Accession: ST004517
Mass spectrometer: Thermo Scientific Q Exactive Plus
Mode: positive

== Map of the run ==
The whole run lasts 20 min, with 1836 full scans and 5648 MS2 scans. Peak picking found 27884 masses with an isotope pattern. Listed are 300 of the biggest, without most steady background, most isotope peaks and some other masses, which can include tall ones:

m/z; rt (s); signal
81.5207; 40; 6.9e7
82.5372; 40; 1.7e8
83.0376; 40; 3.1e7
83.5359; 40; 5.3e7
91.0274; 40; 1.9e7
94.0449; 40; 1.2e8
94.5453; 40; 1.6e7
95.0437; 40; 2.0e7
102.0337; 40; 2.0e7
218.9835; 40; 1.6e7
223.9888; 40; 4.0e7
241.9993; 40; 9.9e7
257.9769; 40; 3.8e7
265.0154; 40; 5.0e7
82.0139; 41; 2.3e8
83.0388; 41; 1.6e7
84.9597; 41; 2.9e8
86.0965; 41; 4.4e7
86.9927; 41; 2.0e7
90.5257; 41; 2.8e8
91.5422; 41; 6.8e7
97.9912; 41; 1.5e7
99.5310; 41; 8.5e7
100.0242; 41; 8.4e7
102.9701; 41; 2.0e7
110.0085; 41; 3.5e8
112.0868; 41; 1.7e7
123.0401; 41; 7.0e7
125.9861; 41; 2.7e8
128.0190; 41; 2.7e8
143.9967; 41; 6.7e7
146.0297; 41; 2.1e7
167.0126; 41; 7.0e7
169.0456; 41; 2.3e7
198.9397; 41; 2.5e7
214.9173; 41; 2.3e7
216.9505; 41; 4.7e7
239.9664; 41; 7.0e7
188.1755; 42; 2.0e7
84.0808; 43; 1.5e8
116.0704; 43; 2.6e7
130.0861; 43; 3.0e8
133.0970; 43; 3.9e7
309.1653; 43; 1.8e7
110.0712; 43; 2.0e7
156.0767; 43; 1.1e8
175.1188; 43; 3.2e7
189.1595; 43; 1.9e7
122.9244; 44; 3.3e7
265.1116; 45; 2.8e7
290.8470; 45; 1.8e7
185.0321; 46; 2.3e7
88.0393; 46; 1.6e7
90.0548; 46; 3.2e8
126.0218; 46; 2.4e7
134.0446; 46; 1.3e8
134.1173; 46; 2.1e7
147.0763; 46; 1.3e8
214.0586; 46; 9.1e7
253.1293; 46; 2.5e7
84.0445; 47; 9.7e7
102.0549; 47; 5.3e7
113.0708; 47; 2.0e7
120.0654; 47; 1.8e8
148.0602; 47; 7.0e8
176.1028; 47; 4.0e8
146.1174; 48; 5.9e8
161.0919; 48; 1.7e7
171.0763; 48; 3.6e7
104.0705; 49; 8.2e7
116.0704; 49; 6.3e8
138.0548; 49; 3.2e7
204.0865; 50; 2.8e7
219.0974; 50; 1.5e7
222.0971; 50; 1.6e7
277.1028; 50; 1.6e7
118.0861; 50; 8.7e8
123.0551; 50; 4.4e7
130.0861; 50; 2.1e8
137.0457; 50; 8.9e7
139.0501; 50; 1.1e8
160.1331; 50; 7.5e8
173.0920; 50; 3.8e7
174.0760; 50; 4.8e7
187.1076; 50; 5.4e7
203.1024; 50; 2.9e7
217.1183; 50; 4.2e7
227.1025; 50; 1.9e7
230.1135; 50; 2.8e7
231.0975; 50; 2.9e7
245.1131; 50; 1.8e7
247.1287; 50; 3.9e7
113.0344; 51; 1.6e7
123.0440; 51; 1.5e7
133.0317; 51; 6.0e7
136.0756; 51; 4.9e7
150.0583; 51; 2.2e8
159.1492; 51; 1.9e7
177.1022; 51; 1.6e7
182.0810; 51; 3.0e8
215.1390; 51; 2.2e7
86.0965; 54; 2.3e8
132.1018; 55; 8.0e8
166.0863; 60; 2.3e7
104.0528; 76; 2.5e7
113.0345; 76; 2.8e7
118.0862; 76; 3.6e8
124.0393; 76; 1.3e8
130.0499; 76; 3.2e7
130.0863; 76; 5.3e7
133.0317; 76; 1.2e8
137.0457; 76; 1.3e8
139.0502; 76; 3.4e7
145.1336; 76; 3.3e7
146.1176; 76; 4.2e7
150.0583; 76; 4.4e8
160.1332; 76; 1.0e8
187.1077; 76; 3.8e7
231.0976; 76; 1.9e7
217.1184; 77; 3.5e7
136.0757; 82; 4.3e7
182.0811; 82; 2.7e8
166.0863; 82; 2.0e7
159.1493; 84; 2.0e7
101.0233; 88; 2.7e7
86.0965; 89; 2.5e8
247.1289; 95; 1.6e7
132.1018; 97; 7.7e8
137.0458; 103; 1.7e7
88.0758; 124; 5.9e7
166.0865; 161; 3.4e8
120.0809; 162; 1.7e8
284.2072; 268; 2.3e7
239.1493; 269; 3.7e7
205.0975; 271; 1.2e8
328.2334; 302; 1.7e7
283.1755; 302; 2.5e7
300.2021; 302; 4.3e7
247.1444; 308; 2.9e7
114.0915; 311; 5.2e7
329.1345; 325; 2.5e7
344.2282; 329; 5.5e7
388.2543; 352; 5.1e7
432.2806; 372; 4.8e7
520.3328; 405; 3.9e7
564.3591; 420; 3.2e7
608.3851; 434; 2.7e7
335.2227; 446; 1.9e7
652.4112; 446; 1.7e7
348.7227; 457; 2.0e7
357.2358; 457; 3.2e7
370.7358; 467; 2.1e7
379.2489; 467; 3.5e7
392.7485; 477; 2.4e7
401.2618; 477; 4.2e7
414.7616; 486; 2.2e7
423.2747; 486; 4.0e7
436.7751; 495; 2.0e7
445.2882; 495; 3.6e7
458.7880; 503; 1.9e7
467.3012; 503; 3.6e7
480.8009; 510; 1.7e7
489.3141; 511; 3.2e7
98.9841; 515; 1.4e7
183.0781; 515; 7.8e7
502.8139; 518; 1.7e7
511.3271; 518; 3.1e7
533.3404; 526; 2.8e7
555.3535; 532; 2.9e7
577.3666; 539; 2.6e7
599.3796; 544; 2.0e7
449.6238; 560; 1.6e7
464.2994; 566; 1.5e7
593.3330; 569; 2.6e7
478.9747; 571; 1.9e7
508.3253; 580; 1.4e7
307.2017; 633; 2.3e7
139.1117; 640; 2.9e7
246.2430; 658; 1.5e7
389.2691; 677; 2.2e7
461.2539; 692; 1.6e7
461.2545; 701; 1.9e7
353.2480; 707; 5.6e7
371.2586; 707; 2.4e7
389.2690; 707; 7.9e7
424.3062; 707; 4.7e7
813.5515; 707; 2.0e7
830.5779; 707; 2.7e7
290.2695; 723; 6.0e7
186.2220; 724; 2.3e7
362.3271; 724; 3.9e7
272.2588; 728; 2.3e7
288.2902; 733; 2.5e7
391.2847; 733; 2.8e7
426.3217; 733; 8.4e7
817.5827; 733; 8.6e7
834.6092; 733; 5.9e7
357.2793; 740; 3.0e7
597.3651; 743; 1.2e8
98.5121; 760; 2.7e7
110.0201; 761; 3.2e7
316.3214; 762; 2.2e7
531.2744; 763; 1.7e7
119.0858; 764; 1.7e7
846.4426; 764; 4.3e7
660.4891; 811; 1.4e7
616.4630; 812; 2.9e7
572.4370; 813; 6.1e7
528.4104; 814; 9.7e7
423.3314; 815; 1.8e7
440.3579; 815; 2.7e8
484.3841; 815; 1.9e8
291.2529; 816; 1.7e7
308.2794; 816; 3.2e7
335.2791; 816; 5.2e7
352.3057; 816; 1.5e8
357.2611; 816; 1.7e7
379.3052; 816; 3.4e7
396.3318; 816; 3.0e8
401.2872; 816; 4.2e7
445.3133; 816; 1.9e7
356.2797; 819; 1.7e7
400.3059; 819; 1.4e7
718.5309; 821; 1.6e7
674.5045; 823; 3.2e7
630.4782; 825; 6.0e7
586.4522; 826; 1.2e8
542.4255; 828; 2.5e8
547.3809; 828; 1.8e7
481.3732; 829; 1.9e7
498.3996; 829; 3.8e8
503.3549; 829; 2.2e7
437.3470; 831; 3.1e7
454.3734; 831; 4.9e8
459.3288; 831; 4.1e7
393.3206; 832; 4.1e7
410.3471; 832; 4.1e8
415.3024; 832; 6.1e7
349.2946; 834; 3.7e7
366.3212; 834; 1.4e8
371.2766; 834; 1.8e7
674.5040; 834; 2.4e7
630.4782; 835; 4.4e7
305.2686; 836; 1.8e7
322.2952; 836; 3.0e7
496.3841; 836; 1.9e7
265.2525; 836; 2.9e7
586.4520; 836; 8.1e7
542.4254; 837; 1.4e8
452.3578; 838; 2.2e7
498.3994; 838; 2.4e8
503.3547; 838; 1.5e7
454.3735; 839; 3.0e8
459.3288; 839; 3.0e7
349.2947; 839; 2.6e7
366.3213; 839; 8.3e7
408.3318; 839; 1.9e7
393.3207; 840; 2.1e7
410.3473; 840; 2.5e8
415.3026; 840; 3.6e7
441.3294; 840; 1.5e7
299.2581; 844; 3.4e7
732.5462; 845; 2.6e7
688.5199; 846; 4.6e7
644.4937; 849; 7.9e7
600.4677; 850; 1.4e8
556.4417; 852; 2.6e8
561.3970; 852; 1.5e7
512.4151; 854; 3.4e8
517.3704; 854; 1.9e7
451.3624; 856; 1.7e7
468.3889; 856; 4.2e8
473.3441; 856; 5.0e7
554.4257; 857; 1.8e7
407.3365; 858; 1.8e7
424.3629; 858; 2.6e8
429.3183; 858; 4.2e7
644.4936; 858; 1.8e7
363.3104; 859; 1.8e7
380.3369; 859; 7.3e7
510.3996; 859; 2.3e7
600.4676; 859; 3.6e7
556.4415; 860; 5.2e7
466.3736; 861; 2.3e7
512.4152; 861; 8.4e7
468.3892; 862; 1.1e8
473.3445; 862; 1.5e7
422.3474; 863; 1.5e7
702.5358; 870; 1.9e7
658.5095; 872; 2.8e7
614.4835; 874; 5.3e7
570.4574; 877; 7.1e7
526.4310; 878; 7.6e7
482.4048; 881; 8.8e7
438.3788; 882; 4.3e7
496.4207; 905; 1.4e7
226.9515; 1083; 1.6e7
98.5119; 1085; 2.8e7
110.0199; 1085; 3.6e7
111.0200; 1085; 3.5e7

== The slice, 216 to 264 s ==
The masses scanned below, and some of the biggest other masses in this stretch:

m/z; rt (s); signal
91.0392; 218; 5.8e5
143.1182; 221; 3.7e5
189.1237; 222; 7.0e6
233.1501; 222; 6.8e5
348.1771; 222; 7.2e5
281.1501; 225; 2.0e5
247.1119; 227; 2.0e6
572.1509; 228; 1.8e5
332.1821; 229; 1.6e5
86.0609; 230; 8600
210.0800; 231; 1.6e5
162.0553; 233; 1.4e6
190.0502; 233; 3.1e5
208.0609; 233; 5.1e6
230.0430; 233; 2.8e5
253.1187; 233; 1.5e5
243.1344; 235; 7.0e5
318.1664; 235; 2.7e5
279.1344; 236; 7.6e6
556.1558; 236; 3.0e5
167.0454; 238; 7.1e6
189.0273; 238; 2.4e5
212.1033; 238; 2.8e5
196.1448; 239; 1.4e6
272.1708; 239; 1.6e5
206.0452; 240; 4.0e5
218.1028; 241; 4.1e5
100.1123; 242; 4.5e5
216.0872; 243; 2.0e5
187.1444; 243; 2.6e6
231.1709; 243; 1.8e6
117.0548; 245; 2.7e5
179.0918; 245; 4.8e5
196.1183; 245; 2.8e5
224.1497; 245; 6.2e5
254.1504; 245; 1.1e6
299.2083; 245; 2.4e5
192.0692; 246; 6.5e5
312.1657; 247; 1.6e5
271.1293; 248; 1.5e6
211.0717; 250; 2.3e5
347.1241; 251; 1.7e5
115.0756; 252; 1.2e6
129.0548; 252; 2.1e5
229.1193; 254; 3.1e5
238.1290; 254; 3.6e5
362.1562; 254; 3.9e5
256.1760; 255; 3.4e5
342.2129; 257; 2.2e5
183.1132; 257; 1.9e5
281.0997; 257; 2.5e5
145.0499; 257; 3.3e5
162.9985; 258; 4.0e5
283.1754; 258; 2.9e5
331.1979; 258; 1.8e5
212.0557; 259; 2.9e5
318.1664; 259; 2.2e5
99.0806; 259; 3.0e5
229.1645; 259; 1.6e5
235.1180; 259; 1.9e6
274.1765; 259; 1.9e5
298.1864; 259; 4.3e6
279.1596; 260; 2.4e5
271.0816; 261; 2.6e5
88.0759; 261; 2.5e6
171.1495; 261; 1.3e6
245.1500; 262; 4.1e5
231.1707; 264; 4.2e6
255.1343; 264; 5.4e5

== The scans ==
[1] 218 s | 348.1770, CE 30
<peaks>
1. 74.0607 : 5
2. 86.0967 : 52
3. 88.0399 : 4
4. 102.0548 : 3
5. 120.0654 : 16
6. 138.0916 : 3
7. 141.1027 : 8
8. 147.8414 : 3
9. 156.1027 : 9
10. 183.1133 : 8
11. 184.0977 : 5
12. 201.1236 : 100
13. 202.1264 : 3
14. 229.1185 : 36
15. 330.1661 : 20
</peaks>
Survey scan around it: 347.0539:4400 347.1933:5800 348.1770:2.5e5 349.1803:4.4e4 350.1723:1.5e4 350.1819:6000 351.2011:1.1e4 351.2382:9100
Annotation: Likely formula C14H25N3O7 ([M+H]+, ion C14H26N3O7+).
Peak formulas, by exact mass:
  74.0607 C3H8NO+
  86.0967 C5H12N+
  88.0399 C3H6NO2+
  120.0654 C4H10NO3+
  141.1027 C7H13N2O+
  156.1027 C8H14NO2+
  183.1133 C9H15N2O2+
  184.0977 C9H14NO3+
  201.1236 C9H17N2O3+
  229.1185 C10H17N2O4+
  330.1661 C14H24N3O6+ (H2O lost)
Chance of each structure for C14H25N3O7 [M+H]+:
  Asp-Leu-Thr, CC(C)CC(NC(=O)C(N)CC(=O)O)C(=O)NC(C(=O)O)C(C)O (17%)
  Asp-Ile-Thr, CCC(C)C(NC(=O)C(N)CC(=O)O)C(=O)NC(C(=O)O)C(C)O (13%)
  something else (70%)

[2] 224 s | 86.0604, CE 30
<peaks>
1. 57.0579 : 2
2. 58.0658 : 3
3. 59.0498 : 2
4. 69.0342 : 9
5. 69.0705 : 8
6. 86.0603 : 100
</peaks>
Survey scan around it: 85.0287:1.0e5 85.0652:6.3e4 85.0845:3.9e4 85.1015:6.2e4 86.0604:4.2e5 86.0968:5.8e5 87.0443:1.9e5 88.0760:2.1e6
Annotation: Likely formula C4H7NO ([M+H]+, ion C4H8NO+).
Peak formulas, by exact mass:
  58.0658 C3H8N+ (CO lost)
  59.0498 C3H7O+ (HCN lost)
  69.0342 C4H5O+ (NH3 lost)
  86.0603 C4H8NO+ (precursor)
Chance of each structure:
  2-Pyrrolidinone, OC1=NCCC1 as [M+H]+ (12%)
  gamma-Aminobutyric acid, NCCCC(=O)O as [M+H-H2O]+ (4%)
  something else (84%)

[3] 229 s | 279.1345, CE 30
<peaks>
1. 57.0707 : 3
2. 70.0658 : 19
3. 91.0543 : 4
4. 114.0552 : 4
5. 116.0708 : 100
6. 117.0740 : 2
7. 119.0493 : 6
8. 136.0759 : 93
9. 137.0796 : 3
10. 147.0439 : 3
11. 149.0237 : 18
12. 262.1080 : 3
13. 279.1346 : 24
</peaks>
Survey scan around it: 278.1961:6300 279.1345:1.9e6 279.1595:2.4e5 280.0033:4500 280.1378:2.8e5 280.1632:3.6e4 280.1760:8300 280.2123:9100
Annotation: Neutral formula C14H18N2O4 ([M+H]+); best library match tyrosyl-proline, SMILES NC(Cc1ccc(O)cc1)C(=O)N1CCCC1C(=O)O. Stereochemistry is not determined. Belongs to Organic acids and derivatives > Carboxylic acids and derivatives.
Peak formulas, by exact mass:
  70.0658 C4H8N+ pyrrolinium (proline/pyrrolidine immonium)
  91.0543 C7H7+ benzyl/tropylium
  114.0552 C5H8NO2+ (piece *N1CCCC1C(=O)O)
  116.0708 C5H10NO2+ (piece *N1CCCC1C(=O)O)
  119.0493 C8H7O+
  136.0759 C8H10NO+ tyrosine immonium
  147.0439 C9H7O2+
  149.0237 C8H5O3+
  262.1080 C14H16NO4+ (NH3 lost)
  279.1346 C14H19N2O4+ (precursor)

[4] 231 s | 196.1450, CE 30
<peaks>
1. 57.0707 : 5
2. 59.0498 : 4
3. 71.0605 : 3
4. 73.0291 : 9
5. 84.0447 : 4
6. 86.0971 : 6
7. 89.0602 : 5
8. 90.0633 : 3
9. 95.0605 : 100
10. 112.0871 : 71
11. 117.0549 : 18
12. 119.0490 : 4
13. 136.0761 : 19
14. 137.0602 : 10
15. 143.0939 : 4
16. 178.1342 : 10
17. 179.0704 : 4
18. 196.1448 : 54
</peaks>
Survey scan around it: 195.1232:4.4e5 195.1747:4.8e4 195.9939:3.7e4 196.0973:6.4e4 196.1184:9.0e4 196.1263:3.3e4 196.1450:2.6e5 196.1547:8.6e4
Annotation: Likely formula C10H17N3O ([M+H]+, ion C10H18N3O+). Likely class: Fatty Acyls.
Peak formulas, by exact mass:
  57.0707 C4H9+
  86.0971 C5H12N+
  95.0605 C5H7N2+
  112.0871 C5H10N3+ (C5H8O lost)
  136.0761 C8H10NO+ (C2H8N2 lost)
  178.1342 C10H16N3+ (H2O lost)
  196.1448 C10H18N3O+ (precursor)

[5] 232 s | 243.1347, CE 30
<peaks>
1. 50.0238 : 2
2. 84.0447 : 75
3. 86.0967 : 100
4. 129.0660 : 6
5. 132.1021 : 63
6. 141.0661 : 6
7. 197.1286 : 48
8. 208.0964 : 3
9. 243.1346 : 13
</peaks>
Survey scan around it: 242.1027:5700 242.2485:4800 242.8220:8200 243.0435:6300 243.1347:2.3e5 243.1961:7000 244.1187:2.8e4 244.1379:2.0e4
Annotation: The ion is C11H19N2O4+. Likely class: Carboxylic acids and derivatives.
Peak formulas, by exact mass:
  84.0447 C4H6NO+
  86.0967 C5H12N+
  129.0660 C5H9N2O2+
  132.1021 C6H14NO2+
  141.0661 C6H9N2O2+
  197.1286 C10H17N2O2+ (CH2O2 lost)
  243.1346 C11H19N2O4+ (precursor)

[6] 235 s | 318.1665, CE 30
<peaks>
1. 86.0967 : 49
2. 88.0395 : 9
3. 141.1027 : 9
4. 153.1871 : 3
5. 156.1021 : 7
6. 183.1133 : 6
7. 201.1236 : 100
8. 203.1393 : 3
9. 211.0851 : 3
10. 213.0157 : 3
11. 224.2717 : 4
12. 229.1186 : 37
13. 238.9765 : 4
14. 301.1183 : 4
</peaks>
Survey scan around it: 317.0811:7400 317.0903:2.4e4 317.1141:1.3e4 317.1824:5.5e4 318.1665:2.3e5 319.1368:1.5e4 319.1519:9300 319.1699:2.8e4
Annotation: Likely formula C13H23N3O6 ([M+H]+, ion C13H24N3O6+). Likely class: Polypeptides.
Peak formulas, by exact mass:
  86.0967 C5H12N+
  88.0395 C3H6NO2+
  141.1027 C7H13N2O+
  156.1021 C8H14NO2+
  183.1133 C9H15N2O2+
  201.1236 C9H17N2O3+
  229.1186 C10H17N2O4+ (C3H7NO2 lost)
Chance of each structure for C13H23N3O6 [M+H]+:
  Asp-Ile-Ala, CCC(C)C(NC(=O)C(N)CC(=O)O)C(=O)NC(C)C(=O)O (12%)
  Asp-Leu-Ala, CC(C)CC(NC(=O)C(N)CC(=O)O)C(=O)NC(C)C(=O)O (11%)
  something else (77%)

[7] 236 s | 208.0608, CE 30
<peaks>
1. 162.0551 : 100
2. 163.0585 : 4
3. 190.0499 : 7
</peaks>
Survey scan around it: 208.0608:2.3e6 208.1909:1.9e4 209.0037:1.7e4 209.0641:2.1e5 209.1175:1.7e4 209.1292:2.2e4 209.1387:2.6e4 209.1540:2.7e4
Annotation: Likely formula C10H9NO4 ([M+H]+, ion C10H10NO4+).
Peak formulas, by exact mass:
  162.0551 C9H8NO2+ (CH2O2 lost)
  190.0499 C10H8NO3+ (H2O lost)

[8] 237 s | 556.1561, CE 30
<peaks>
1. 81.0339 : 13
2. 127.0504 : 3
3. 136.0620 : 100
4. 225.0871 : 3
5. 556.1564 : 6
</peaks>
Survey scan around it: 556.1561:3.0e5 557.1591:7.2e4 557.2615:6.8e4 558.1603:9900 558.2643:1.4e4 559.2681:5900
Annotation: The ion is C20H27N7O10P+.
Peak formulas, by exact mass:
  81.0339 C5H5O+
  136.0620 C5H6N5+
  556.1564 C20H27N7O10P+ (precursor)

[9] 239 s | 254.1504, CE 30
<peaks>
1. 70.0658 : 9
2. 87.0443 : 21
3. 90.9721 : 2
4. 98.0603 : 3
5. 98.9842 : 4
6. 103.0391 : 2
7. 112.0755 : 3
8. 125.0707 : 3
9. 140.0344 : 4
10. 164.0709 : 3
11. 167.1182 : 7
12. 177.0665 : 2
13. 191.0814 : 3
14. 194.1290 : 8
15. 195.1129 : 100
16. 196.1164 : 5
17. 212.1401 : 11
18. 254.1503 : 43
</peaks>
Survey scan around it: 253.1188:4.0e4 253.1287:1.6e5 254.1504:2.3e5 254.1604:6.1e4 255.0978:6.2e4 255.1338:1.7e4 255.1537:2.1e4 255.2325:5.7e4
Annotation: Likely formula C12H19N3O3 ([M+H]+, ion C12H20N3O3+). Likely class: Carboxylic acids and derivatives.
Peak formulas, by exact mass:
  70.0658 C4H8N+
  87.0443 C4H7O2+
  140.0344 C6H6NO3+
  167.1182 C9H15N2O+ (C3H5NO2 lost)
  194.1290 C10H16N3O+ (C2H4O2 lost)
  195.1129 C10H15N2O2+ (C2H5NO lost)
  212.1401 C10H18N3O2+ (C2H2O lost)
  254.1503 C12H20N3O3+ (precursor)
Chance of each structure for C12H19N3O3 [M+H]+:
  CC(=O)NCCCC1NC(=O)C2CCCN2C1=O (in silico) (22%)
  something else (78%)

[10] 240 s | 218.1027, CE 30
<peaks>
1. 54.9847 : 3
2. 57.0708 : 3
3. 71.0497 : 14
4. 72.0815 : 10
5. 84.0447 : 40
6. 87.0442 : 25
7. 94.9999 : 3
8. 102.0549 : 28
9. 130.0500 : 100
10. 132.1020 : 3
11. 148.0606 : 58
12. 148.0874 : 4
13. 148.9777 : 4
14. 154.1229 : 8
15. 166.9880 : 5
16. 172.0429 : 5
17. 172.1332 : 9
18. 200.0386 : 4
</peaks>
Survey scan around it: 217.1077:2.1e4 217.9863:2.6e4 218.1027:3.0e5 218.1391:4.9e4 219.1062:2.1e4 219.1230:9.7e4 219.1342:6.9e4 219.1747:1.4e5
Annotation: Likely formula C9H15NO5 ([M+H]+, ion C9H16NO5+). Likely class: Carboxylic acids and derivatives.
Peak formulas, by exact mass:
  71.0497 C4H7O+
  72.0815 C4H10N+
  84.0447 C4H6NO+
  87.0442 C4H7O2+
  102.0549 C4H8NO2+
  130.0500 C5H8NO3+ (C4H8O2 lost)
  148.0606 C5H10NO4+ (C4H6O lost)
Chance of each structure for C9H15NO5 [M+H]+:
  2-(butanoylamino)pentanedioic acid, CCCC(=O)NC(CCC(=O)O)C(=O)O (43%)
  something else (57%)

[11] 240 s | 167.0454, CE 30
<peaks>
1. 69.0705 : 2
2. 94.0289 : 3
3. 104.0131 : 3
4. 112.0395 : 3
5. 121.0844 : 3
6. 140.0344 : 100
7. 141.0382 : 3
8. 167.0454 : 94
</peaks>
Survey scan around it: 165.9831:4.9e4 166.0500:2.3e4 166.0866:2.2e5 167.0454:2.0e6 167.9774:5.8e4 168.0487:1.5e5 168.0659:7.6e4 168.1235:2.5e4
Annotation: The ion is C7H7N2O3+. Likely class: Pyridines and derivatives.
Peak formulas, by exact mass:
  140.0344 C6H6NO3+ (HCN lost)
  167.0454 C7H7N2O3+ (precursor)

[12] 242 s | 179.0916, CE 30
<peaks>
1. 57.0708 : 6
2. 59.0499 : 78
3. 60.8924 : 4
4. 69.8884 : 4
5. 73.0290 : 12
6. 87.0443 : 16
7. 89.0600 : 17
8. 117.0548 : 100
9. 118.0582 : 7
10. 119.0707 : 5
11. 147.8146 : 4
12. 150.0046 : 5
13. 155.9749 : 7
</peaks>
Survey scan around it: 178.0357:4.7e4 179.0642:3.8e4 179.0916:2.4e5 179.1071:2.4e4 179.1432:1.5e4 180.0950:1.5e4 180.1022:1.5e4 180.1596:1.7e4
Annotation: Likely formula C7H14O5 ([M+H]+, ion C7H15O5+).
Peak formulas, by exact mass:
  57.0708 C4H9+
  59.0499 C3H7O+
  73.0290 C3H5O2+
  87.0443 C4H7O2+ (C3H8O3 lost)
  89.0600 C4H9O2+ (C3H6O3 lost)
  117.0548 C5H9O3+ (C2H6O2 lost)
  119.0707 C5H11O3+ (C2H4O2 lost)
Chance of each structure for C7H14O5 [M+H]+:
  2-(2-hydroxyethoxy)ethyl 2-methoxyacetate, COCC(=O)OCCOCCO (7%)
  methyl 2-[2-(2-hydroxyethoxy)ethoxy]acetate, COC(=O)COCCOCCO (6%)
  something else (87%)

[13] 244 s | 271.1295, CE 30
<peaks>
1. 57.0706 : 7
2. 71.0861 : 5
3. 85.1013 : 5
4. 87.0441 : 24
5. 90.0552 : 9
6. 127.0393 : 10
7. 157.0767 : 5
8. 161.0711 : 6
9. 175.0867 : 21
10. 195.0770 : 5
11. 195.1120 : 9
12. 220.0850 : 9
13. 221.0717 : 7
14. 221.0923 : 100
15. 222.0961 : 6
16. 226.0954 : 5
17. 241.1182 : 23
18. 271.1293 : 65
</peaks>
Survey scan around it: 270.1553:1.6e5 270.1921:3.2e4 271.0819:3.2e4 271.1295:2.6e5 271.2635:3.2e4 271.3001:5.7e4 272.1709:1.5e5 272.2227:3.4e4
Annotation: Likely formula C12H18N2O5 ([M+H]+, ion C12H19N2O5+).
Peak formulas, by exact mass:
  57.0706 C4H9+
  71.0861 C5H11+
  85.1013 C6H13+
  87.0441 C4H7O2+
  90.0552 C3H8NO2+
  127.0393 C6H7O3+
  157.0767 C10H9N2+
  161.0711 C9H9N2O+
  175.0867 C10H11N2O+
  195.0770 C9H11N2O3+ (C3H8O2 lost)
  221.0923 C11H13N2O3+
  241.1182 C11H17N2O4+ (CH2O lost)
  271.1293 C12H19N2O5+ (precursor)
Chance of each structure for C12H18N2O5 [M+H]+:
  COC1=C(NCCO)C=C(CO)CC1=NCC(=O)O (in silico) (5%)
  COC1=C(N2CC2)CC(O)(CO)CC1=NCC(=O)O (in silico) (5%)
  CC=C(N=C1CC(O)(CO)CC(N)=C1OC)C(=O)O (4%)
  something else (86%)

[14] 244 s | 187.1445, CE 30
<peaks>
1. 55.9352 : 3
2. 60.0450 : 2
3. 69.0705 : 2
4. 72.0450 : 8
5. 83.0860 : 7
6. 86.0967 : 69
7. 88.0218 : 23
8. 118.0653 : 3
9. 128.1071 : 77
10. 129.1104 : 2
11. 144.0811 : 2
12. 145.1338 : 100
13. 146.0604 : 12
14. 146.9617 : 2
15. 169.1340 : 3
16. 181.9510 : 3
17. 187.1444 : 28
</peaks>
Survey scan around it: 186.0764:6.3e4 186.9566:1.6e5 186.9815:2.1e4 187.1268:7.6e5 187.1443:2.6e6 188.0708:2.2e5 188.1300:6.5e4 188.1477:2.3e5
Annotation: [M+H]+, C9H18N2O2, CC(=O)NCCCCCNC(C)=O, N-(5-acetamidopentyl)acetamide [level 2] Regioisomers cannot be ruled out by MS2. Class: Organic acids and derivatives > Carboxylic acids and derivatives.
Peak formulas, by exact mass:
  60.0450 C2H6NO+
  69.0705 C5H9+
  72.0450 C3H6NO+
  86.0967 C5H12N+
  128.1071 C7H14NO+ (piece *CCCCCNC(C)=O)
  145.1338 C7H17N2O+ (C2H2O lost)
  169.1340 C9H17N2O+ (H2O lost)
  187.1444 C9H19N2O2+ (precursor)

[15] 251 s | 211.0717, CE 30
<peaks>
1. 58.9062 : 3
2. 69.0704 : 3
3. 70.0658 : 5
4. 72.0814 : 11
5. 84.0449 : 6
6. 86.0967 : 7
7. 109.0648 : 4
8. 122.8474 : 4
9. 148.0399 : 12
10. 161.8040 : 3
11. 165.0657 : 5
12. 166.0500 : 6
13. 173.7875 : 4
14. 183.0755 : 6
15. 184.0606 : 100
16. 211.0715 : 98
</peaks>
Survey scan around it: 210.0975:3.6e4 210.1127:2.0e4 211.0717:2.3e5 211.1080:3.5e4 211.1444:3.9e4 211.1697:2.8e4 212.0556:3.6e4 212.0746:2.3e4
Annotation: Best ion formula, uncertain: C9H11N2O4+.
Peak formulas, by exact mass:
  70.0658 C4H8N+
  84.0449 C4H6NO+
  148.0399 C8H6NO2+ (CH5NO2 lost)
  165.0657 C8H9N2O2+ (CH2O2 lost)
  166.0500 C8H8NO3+ (CH3NO lost)
  184.0606 C8H10NO4+ (HCN lost)
  211.0715 C9H11N2O4+ (precursor)
Chance of each structure for C9H10N2O4 [M+H]+:
  9,9-dimethyl-3,7-diazabicyclo[3.3.1]nonane-2,4,6,8-tetrone, CC1(C)C2C(=O)NC(=O)C1C(=O)NC2=O (13%)
  2-(2-cyanopyrrolidin-1-yl)but-2-enedioic acid, N#CC1CCCN1C(=CC(=O)O)C(=O)O (6%)
  something else (81%)

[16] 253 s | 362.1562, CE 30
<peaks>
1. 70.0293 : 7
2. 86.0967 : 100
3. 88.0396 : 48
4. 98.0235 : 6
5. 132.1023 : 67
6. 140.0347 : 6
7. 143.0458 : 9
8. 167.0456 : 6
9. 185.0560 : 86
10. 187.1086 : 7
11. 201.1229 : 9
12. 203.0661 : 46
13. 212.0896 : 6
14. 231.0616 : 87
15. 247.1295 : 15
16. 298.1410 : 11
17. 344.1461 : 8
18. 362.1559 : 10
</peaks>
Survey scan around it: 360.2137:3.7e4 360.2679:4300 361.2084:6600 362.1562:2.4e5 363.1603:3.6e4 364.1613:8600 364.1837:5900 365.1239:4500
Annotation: Likely formula C14H23N3O8 ([M+H]+, ion C14H24N3O8+). Likely class: Polypeptides.
Peak formulas, by exact mass:
  70.0293 C3H4NO+
  86.0967 C5H12N+
  88.0396 C3H6NO2+
  98.0235 C4H4NO2+
  132.1023 C6H14NO2+
  140.0347 C6H6NO3+
  143.0458 C5H7N2O3+
  167.0456 C7H7N2O3+
  185.0560 C7H9N2O4+
  187.1086 C8H15N2O3+
  201.1229 C9H17N2O3+
  203.0661 C7H11N2O5+
  231.0616 C8H11N2O6+
  247.1295 C10H19N2O5+
  298.1410 C13H20N3O5+ (CH2O2 + H2O lost)
  344.1461 C14H22N3O7+ (H2O lost)
  362.1559 C14H24N3O8+ (precursor)
Chance of each structure for C14H23N3O8 [M+H]+:
  Asp-Asp-Leu, CC(C)CC(NC(=O)C(CC(=O)O)NC(=O)C(N)CC(=O)O)C(=O)O (11%)
  Asp-Asp-Ile, CCC(C)C(NC(=O)C(CC(=O)O)NC(=O)C(N)CC(=O)O)C(=O)O (11%)
  something else (78%)

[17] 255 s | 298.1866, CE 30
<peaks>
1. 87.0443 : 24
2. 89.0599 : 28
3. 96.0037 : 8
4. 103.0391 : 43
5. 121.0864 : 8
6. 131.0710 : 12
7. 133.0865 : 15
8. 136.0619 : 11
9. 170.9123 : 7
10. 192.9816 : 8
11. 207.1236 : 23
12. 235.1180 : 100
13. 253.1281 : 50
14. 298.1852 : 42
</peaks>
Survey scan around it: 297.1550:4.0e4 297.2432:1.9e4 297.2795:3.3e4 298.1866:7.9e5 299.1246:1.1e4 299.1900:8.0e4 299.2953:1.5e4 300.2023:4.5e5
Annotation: Best ion formula, uncertain: C12H28NO7+.
Peak formulas, by exact mass:
  87.0443 C4H7O2+
  89.0599 C4H9O2+
  103.0391 C4H7O3+
  121.0864 C5H13O3+
  131.0710 C6H11O3+
  133.0865 C6H13O3+
  207.1236 C9H19O5+ (C3H9NO2 lost)
  235.1180 C10H19O6+
  253.1281 C10H21O7+ (C2H7N lost)
  298.1852 C12H28NO7+ (precursor)

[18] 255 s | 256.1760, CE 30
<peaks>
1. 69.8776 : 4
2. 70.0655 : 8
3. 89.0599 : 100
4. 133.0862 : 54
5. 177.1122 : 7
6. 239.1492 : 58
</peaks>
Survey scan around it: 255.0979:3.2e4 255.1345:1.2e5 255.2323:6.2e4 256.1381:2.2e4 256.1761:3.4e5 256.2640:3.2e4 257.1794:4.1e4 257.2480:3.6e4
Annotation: Best structure, with high confidence: pentaethylene glycol, OCCOCCOCCOCCOCCO (C10H22O6, [M+NH4]+). Likely class: Organooxygen compounds.
Peak formulas, by exact mass:
  89.0599 C4H9O2+ (piece *CCOCCO)
  133.0862 C6H13O3+ (piece *CCOCCOCCO)
  177.1122 C8H17O4+ (piece *CCOCCOCCOCCO)
  239.1492 C10H23O6+ (NH3 lost)
Chance of each structure for C10H22O6 [M+NH4]+:
  pentaethylene glycol, OCCOCCOCCOCCOCCO (91%)
  something else (9%)

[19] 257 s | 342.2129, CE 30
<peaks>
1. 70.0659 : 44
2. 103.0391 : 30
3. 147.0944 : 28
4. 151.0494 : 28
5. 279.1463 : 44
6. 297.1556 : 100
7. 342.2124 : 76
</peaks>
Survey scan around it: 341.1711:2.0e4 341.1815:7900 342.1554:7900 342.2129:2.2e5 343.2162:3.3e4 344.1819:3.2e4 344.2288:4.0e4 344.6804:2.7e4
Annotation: The ion is C14H32NO8+. This scan alone may not settle the call.
Peak formulas, by exact mass:
  103.0391 C4H7O3+
  297.1556 C12H25O8+ (C2H7N lost)
  342.2124 C14H32NO8+ (precursor)

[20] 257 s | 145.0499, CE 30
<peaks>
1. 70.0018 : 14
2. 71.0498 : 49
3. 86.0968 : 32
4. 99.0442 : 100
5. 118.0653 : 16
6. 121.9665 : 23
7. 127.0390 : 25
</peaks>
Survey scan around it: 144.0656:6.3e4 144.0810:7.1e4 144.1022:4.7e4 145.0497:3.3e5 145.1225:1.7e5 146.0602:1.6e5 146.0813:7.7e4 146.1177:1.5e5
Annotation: Mass differences fit H2O to 127.0390, CH2O2 to 99.0442, C2H2O3 to 71.0498. Low-mass fragments fit 127.0390 C6H7O3+, 99.0442 C5H7O2+, 71.0498 C4H7O+. Formula: undetermined. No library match.

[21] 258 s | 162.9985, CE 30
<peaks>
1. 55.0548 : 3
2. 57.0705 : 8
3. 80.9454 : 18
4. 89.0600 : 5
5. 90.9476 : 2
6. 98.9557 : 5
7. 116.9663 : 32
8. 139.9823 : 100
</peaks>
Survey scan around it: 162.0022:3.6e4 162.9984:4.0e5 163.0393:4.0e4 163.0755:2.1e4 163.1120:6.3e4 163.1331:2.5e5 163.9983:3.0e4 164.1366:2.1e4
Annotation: Reads as inorganic or metal-containing ion. The spectrum may be mixed.

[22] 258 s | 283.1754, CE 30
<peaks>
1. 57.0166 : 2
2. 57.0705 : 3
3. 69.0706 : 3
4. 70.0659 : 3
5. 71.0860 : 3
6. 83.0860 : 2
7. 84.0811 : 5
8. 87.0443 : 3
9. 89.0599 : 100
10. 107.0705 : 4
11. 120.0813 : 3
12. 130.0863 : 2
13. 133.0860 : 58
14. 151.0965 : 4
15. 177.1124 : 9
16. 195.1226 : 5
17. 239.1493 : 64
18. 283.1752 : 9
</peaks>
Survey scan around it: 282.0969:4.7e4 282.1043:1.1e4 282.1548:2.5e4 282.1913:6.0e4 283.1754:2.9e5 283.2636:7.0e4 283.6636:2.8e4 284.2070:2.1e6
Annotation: Neutral formula C12H26O7 ([M+H]+); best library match Hexaethylene glycol, SMILES OCCOCCOCCOCCOCCOCCO. Belongs to Organooxygen compounds.
Peak formulas, by exact mass:
  87.0443 C4H7O2+
  89.0599 C4H9O2+ (piece *CCOCCO)
  133.0860 C6H13O3+ (piece *CCOCCOCCO)
  151.0965 C6H15O4+ (piece *OCCOCCOCCO)
  177.1124 C8H17O4+ (piece *CCOCCOCCOCCO)
  195.1226 C8H19O5+ (piece *OCCOCCOCCOCCO)
  239.1493 C10H23O6+ (C2H4O lost)
  283.1752 C12H27O7+ (precursor)

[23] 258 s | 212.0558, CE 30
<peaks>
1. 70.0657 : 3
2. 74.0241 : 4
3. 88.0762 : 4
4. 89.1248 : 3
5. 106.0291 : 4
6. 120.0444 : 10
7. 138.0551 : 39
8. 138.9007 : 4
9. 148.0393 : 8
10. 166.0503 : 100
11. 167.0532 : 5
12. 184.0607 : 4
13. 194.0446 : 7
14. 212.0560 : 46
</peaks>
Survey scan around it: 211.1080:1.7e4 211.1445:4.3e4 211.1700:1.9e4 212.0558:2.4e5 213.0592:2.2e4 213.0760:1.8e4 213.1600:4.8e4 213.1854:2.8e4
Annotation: Likely formula C9H9NO5 ([M+H]+, ion C9H10NO5+). Likely class: Carboxylic acids and derivatives.
Peak formulas, by exact mass:
  120.0444 C7H6NO+ (C2H4O4 lost)
  138.0551 C7H8NO2+ (C2H2O3 lost)
  148.0393 C8H6NO2+ (CH2O2 + H2O lost)
  166.0503 C8H8NO3+ (CH2O2 lost)
  184.0607 C8H10NO4+ (CO lost)
  194.0446 C9H8NO4+ (H2O lost)
  212.0560 C9H10NO5+ (precursor)

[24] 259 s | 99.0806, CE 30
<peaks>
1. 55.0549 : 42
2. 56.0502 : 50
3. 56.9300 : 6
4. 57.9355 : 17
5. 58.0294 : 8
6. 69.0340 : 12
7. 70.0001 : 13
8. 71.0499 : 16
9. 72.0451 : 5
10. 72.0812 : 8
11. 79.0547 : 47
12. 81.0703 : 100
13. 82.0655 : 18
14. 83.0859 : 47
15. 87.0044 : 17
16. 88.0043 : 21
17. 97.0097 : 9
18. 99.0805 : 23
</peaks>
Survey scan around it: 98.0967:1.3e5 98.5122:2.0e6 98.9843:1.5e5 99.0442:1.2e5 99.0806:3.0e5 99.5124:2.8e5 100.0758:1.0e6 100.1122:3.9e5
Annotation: Likely formula C6H10O ([M+H]+, ion C6H11O+). The spectrum may be mixed.

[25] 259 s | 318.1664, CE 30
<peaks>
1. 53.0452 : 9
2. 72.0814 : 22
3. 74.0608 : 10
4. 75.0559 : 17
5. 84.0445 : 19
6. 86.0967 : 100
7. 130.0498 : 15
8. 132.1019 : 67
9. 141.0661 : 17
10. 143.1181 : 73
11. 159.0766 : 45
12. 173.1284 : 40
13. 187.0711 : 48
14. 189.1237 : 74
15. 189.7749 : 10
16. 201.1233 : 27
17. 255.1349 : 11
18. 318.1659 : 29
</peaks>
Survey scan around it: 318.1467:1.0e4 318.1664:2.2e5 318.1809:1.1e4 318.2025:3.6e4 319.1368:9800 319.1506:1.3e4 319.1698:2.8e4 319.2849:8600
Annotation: Likely formula C13H23N3O6 ([M+H]+, ion C13H24N3O6+).
Peak formulas, by exact mass:
  72.0814 C4H10N+
  74.0608 C3H8NO+
  75.0559 C2H7N2O+
  84.0445 C4H6NO+
  86.0967 C5H12N+
  130.0498 C5H8NO3+
  132.1019 C6H14NO2+
  141.0661 C6H9N2O2+
  143.1181 C7H15N2O+
  159.0766 C6H11N2O3+
  173.1284 C8H17N2O2+
  187.0711 C7H11N2O4+
  189.1237 C8H17N2O3+
  201.1233 C9H17N2O3+
  255.1349 C12H19N2O4+ (CH5NO2 lost)
  318.1659 C13H24N3O6+ (precursor)

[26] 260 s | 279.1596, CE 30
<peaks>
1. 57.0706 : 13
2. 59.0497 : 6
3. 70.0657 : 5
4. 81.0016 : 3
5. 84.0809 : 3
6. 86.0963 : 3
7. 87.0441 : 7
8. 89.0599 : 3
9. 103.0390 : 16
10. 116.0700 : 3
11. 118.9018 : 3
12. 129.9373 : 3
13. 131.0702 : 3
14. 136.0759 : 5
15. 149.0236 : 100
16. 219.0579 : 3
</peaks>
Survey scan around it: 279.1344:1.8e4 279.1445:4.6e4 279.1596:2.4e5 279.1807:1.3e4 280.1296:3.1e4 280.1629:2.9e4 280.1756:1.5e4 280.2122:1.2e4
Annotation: [M+H]+ of C16H22O4; a weak lead is Dibutyl phthalate, CCCCOC(=O)c1ccccc1C(=O)OCCCC or something close to it. Likely class: Benzene and substituted derivatives.
Peak formulas, by exact mass:
  57.0706 C4H9+
  59.0497 C3H7O+
  87.0441 C4H7O2+
  103.0390 C4H7O3+
  149.0236 C8H5O3+
Chance of each structure for C16H22O4 [M+H]+:
  Dibutyl phthalate, CCCCOC(=O)c1ccccc1C(=O)OCCCC (33%)
  Diisobutyl phthalate, CC(C)COC(=O)c1ccccc1C(=O)OCC(C)C (13%)
  2-Methyl butyl propyl phthalate, CCCOC(=O)c1ccccc1C(=O)OCC(C)CC (7%)
  Octyl hydrogen phthalate, CCCCCCCCOC(=O)c1ccccc1C(=O)O (6%)
  something else (41%)

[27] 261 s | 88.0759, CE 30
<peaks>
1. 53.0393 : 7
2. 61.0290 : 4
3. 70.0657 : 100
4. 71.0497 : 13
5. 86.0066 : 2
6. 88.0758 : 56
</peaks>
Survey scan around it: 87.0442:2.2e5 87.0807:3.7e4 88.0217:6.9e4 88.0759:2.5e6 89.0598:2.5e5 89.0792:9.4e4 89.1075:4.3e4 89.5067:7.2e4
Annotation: Likely formula C4H9NO ([M+H]+, ion C4H10NO+).
Peak formulas, by exact mass:
  53.0393 C4H5+ (H2O + NH3 lost)
  70.0657 C4H8N+ (H2O lost)
  71.0497 C4H7O+ (NH3 lost)
  88.0758 C4H10NO+ (precursor)
Chance of each structure for C4H9NO [M+H]+:
  3-iminobutan-2-ol, CC(=N)C(C)O (13%)
  4-iminobutan-2-ol, CC(O)CC=N (8%)
  4-iminobutan-1-ol, N=CCCCO (5%)
  something else (74%)

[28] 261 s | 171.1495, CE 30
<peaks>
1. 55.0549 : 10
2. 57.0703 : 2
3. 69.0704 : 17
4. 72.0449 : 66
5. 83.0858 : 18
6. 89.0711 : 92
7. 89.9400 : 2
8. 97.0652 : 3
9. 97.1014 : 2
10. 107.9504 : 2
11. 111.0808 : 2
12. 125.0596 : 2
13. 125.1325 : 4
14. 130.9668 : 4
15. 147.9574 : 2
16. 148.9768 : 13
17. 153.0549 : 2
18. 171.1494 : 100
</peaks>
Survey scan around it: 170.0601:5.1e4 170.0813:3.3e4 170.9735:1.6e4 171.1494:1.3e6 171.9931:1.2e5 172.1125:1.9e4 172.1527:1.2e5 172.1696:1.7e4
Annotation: Likely formula C9H18N2O ([M+H]+, ion C9H19N2O+).
Peak formulas, by exact mass:
  55.0549 C4H7+
  69.0704 C5H9+
  72.0449 C3H6NO+ (C6H13N lost)
  83.0858 C6H11+ (C3H8N2O lost)
  89.0711 C3H9N2O+ (C6H10 lost)
  171.1494 C9H19N2O+ (precursor)
Chance of each structure for C9H18N2O [M+H]+:
  3-Cyclohexyl-1,1-dimethylurea, CN(C)C(=O)NC1CCCCC1 (27%)
  something else (73%)

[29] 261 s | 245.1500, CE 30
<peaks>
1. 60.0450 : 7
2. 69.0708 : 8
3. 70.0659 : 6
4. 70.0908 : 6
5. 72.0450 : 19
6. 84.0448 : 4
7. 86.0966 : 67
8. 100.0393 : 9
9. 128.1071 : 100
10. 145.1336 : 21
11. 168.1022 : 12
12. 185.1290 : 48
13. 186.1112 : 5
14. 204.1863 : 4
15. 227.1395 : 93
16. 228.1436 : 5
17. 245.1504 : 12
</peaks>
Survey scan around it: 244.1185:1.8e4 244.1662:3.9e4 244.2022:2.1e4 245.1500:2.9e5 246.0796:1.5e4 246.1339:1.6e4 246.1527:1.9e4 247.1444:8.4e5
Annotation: Likely formula C11H20N2O4 ([M+H]+, ion C11H21N2O4+). Likely class: Fatty Acyls.
Peak formulas, by exact mass:
  60.0450 C2H6NO+
  69.0708 C5H9+
  70.0659 C4H8N+
  72.0450 C3H6NO+
  84.0448 C4H6NO+
  86.0966 C5H12N+
  100.0393 C4H6NO2+
  128.1071 C7H14NO+
  145.1336 C7H17N2O+
  168.1022 C9H14NO2+ (C2H7NO2 lost)
  185.1290 C9H17N2O2+ (C2H4O2 lost)
  227.1395 C11H19N2O3+ (H2O lost)
  245.1504 C11H21N2O4+ (precursor)
Chance of each structure for C11H20N2O4 [M+H]+:
  CC(=O)NCCCCCNC(=O)CCC(=O)O (in silico) (22%)
  something else (78%)

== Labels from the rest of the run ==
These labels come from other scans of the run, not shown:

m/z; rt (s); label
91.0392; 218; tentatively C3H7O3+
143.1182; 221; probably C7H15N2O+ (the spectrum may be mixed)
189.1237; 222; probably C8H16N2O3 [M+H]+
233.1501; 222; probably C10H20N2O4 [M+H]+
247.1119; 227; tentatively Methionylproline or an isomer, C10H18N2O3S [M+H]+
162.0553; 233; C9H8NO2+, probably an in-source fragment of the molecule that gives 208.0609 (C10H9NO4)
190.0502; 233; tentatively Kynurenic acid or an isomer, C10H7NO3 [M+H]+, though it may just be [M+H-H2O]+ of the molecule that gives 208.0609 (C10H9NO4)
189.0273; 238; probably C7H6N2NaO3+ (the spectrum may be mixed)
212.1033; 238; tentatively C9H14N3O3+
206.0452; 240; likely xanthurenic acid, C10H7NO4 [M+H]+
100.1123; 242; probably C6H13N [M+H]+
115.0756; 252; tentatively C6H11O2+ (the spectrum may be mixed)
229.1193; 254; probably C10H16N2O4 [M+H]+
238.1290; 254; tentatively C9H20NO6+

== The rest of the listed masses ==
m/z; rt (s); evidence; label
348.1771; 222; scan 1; probably C14H25N3O7 [M+H]+
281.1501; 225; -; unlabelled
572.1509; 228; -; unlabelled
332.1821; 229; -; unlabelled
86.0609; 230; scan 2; probably C4H7NO [M+H]+
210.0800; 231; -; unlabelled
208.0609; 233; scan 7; probably C10H9NO4 [M+H]+
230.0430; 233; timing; probably [M+Na]+ of the molecule that gives 208.0609 (C10H9NO4)
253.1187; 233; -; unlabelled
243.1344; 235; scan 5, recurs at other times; C11H19N2O4+ (perhaps background, or a peak's tail)
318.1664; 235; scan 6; probably C13H23N3O6 [M+H]+
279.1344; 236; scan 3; putatively tyrosyl-proline, C14H18N2O4 [M+H]+
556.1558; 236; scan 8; C20H27N7O10P+
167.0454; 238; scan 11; C7H7N2O3+
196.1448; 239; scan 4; probably C10H17N3O [M+H]+
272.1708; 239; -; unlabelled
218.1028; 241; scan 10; probably C9H15NO5 [M+H]+
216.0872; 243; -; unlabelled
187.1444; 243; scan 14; putatively N-(5-acetamidopentyl)acetamide, C9H18N2O2 [M+H]+
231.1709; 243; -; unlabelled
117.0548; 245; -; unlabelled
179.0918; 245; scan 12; probably C7H14O5 [M+H]+
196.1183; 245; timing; probably [M+NH4]+ of the molecule that gives 179.0918 (C7H14O5)
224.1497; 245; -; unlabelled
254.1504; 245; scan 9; probably C12H19N3O3 [M+H]+
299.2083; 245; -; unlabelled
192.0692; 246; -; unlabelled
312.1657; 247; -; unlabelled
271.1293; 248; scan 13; probably C12H18N2O5 [M+H]+
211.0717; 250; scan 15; tentatively C9H11N2O4+
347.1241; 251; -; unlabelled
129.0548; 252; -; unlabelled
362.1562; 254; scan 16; probably C14H23N3O8 [M+H]+
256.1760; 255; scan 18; pentaethylene glycol, C10H22O6 [M+NH4]+, usually a lab contaminant
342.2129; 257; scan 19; probably C14H32NO8+
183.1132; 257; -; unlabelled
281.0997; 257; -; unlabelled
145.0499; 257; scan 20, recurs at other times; unlabelled (perhaps background, or a peak's tail)
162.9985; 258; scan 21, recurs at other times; probably an inorganic or metal-containing ion (perhaps background, or a peak's tail)
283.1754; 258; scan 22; putatively Hexaethylene glycol, C12H26O7 [M+H]+, usually a lab contaminant
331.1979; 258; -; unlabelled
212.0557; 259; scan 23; probably C9H9NO5 [M+H]+
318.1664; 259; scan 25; probably C13H23N3O6 [M+H]+
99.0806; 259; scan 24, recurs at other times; probably C6H10O [M+H]+ (the spectrum may be mixed) (perhaps background, or a peak's tail)
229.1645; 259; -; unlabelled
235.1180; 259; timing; probably an in-source fragment of the molecule that gives 298.1864 (tentatively C12H28NO7+)
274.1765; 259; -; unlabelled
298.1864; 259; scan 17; tentatively C12H28NO7+
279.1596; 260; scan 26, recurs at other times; tentatively Dibutyl phthalate or an isomer, C16H22O4 [M+H]+, usually a lab contaminant (perhaps background, or a peak's tail)
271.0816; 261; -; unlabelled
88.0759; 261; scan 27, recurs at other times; probably C4H9NO [M+H]+ (perhaps background, or a peak's tail)
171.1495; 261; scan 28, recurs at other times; probably C9H18N2O [M+H]+ (perhaps background, or a peak's tail)
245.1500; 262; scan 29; probably C11H20N2O4 [M+H]+
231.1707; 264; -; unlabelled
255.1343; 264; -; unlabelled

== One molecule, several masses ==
- At 233 s, 3 masses probably come from one molecule, C10H9NO4: 208.0609 [M+H]+, 230.0430 [M+Na]+ and 162.0553 fragment.
- At 245 s, 2 masses probably come from one molecule, C7H14O5: 179.0918 [M+H]+ and 196.1183 [M+NH4]+.